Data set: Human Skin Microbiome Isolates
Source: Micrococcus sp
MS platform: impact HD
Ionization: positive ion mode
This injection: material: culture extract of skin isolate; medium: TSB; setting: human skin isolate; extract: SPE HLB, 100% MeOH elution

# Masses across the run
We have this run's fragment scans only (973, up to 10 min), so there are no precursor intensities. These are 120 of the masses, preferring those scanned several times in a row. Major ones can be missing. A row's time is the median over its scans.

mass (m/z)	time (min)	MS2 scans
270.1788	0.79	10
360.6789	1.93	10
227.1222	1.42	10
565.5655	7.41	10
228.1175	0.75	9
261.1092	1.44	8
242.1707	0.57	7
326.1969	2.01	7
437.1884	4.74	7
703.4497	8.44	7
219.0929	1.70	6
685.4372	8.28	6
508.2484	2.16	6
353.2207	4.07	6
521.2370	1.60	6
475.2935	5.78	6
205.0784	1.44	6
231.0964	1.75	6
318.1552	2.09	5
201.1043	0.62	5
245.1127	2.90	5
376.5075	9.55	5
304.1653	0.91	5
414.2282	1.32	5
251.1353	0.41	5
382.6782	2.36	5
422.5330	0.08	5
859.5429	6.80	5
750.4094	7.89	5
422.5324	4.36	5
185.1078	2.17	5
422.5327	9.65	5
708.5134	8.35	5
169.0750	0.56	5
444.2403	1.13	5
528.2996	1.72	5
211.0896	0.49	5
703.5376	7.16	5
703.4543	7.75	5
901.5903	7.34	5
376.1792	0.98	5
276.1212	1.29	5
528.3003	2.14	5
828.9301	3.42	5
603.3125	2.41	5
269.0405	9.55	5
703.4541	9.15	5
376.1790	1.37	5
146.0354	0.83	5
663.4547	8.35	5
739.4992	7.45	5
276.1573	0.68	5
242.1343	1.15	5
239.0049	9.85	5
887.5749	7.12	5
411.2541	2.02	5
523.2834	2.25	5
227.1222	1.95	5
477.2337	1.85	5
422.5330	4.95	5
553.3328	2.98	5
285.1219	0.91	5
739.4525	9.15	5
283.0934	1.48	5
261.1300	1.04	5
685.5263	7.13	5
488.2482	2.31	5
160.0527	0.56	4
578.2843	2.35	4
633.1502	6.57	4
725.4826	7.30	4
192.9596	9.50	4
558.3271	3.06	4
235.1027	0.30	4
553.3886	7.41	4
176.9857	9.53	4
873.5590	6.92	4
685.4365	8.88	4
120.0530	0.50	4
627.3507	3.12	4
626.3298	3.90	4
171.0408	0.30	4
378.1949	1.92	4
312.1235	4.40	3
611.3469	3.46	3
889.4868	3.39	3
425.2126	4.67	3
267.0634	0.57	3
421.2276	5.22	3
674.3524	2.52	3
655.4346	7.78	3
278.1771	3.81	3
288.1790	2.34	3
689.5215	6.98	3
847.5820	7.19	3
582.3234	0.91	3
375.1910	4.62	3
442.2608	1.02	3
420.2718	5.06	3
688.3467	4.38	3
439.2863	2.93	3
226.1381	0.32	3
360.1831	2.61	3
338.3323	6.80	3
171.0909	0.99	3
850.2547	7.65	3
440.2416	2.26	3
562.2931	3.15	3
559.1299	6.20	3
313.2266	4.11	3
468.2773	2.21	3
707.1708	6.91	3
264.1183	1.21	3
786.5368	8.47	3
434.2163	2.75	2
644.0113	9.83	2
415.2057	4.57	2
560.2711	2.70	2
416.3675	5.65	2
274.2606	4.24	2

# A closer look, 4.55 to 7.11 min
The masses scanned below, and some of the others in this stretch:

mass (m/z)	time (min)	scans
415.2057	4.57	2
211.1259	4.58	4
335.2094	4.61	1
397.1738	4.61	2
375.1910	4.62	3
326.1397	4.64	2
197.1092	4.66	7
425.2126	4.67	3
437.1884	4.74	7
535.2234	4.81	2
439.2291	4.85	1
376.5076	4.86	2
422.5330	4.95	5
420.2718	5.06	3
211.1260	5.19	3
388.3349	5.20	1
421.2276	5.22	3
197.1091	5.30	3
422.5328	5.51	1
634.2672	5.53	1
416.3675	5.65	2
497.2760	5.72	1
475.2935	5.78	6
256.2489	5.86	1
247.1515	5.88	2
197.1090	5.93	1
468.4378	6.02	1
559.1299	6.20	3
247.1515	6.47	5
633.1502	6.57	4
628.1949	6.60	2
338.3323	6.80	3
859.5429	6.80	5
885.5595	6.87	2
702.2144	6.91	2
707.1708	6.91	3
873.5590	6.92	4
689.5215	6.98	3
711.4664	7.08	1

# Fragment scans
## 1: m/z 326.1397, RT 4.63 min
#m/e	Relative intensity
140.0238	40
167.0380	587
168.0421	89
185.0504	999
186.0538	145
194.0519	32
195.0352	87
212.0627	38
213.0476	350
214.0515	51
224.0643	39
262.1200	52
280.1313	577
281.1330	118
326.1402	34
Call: Ion formula probably C19H20NO4+. Much of the strong signal is not assigned to this ion.

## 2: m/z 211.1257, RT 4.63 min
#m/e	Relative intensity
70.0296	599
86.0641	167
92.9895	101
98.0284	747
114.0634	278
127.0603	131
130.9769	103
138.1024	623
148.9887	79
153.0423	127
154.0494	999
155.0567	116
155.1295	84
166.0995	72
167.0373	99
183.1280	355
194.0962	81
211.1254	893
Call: No confident formula. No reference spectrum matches.

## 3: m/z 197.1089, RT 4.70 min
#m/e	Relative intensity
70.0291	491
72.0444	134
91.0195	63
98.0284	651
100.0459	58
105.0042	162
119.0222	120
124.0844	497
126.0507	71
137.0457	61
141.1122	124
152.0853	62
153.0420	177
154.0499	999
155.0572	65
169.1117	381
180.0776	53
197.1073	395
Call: No confident formula. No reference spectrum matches.

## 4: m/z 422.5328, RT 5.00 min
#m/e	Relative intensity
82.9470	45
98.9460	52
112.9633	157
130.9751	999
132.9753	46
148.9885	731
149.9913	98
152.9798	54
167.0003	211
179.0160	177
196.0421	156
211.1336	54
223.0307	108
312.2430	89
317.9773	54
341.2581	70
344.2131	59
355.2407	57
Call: Reads as inorganic or metal-containing ion. A better scan would help confirm this.

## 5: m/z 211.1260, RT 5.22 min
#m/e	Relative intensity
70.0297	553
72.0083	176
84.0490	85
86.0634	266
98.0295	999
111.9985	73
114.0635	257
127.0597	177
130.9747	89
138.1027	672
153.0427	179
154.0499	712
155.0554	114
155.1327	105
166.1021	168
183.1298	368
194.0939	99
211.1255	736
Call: Losses from the precursor: CO to 183.1298. No confident formula. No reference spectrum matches.

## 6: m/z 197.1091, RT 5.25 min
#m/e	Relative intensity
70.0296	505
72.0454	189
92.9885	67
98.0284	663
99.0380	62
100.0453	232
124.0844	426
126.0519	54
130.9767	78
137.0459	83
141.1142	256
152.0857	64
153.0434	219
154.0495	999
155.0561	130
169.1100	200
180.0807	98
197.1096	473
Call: No confident formula. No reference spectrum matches.

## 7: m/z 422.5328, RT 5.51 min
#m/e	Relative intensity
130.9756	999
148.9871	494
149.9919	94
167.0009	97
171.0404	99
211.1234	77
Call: Reads as inorganic or metal-containing ion.

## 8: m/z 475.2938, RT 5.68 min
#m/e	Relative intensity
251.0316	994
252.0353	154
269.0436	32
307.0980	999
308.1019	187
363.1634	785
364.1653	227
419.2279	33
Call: Ion formula probably C26H35N8O+. Another ion of the same compound would help confirm this. Much of the strong signal is not assigned to this ion.

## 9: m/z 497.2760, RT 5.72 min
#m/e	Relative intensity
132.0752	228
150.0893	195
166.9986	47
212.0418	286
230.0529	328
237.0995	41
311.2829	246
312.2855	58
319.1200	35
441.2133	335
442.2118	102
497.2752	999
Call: Ion formula probably C27H37N4O5+. A better scan would help confirm this.

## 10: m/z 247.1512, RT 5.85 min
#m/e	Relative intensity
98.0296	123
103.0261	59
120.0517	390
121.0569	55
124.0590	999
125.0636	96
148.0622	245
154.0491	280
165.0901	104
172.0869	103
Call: No confident formula. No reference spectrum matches.

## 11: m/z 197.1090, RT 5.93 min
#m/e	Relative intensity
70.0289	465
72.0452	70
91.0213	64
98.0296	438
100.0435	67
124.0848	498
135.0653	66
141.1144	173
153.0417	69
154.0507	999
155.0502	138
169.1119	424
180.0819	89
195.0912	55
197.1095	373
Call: No confident formula. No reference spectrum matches.

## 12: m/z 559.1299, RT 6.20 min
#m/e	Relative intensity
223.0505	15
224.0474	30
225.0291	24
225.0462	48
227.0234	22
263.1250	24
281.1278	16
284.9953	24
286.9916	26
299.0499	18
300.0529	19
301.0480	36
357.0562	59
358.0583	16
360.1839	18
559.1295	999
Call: Ion formula probably C26H25ClN6NaO3S+. A better scan would help confirm this.
Fragment ions:
- 559.1295 = C26H25ClN6NaO3S+ precursor
- 360.1839 = C23H24N2O2+•
Candidates for C26H25ClN6O3S [M+Na]+, with the chance of each:
- N#CCCN(C1CCCC1)S(=O)(=O)c1ccc(Nc2ncc3c(n2)-c2ccc(Cl)cc2NC(=O)C3)cc1 0.08
- [C-]#[N+]CCN(C1CCCC1)S(=O)(=O)c1ccc(Nc2ncc3c(n2)-c2ccc(Cl)cc2NC(=O)C3)cc1 0.03
- something else 0.89

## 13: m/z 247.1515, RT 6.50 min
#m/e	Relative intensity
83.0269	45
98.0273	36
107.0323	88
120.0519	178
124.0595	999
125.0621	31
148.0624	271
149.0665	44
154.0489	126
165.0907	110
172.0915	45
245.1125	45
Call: No confident formula. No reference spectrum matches.

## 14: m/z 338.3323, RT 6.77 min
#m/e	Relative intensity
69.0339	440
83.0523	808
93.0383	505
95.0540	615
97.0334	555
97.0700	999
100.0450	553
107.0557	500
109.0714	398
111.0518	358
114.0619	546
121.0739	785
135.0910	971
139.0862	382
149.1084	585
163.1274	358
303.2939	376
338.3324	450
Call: Losses from the precursor: H2O + NH3 to 303.2939. Low-mass fragments fit 69.0339 C4H5O+. No confident formula. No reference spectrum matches.

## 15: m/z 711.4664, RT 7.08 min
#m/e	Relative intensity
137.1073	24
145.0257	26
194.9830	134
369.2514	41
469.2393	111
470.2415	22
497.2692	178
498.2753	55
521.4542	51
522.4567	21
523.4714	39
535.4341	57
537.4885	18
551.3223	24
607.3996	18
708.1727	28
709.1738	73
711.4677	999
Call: Losses from the precursor: C6H8O6 to 535.4341. Low-mass fragments fit 137.1073 C8H13N2+. No confident formula. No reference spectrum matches.

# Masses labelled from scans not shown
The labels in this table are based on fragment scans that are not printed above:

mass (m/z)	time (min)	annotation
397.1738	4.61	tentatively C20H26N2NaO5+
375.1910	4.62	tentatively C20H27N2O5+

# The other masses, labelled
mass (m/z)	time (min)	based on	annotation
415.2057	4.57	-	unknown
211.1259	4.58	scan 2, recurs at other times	unknown (perhaps background, or a peak's tail)
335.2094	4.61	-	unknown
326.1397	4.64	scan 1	tentatively C19H20NO4+ (the spectrum may be mixed)
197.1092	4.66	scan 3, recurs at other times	unknown (perhaps background, or a peak's tail)
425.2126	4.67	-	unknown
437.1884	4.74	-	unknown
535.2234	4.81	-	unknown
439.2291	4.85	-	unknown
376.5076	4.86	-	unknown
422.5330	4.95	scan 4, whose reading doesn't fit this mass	unknown
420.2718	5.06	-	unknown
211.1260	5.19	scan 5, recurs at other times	unknown (perhaps background, or a peak's tail)
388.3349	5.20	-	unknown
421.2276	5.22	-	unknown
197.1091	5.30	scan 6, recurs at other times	unknown (perhaps background, or a peak's tail)
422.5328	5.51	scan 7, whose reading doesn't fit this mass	unknown
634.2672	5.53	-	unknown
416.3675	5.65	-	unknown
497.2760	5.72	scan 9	tentatively C27H37N4O5+
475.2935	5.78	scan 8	tentatively C26H35N8O+ (the spectrum may be mixed)
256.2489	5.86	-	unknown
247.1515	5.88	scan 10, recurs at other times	unknown (perhaps background, or a peak's tail)
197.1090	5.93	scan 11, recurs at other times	unknown (perhaps background, or a peak's tail)
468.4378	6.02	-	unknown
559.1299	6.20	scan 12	tentatively C26H25ClN6NaO3S+
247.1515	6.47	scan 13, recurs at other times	unknown (perhaps background, or a peak's tail)
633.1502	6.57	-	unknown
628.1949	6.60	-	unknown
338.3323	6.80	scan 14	unknown
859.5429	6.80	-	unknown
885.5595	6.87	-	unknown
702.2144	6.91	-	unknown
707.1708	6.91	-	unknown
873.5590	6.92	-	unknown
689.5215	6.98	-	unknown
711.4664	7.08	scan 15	unknown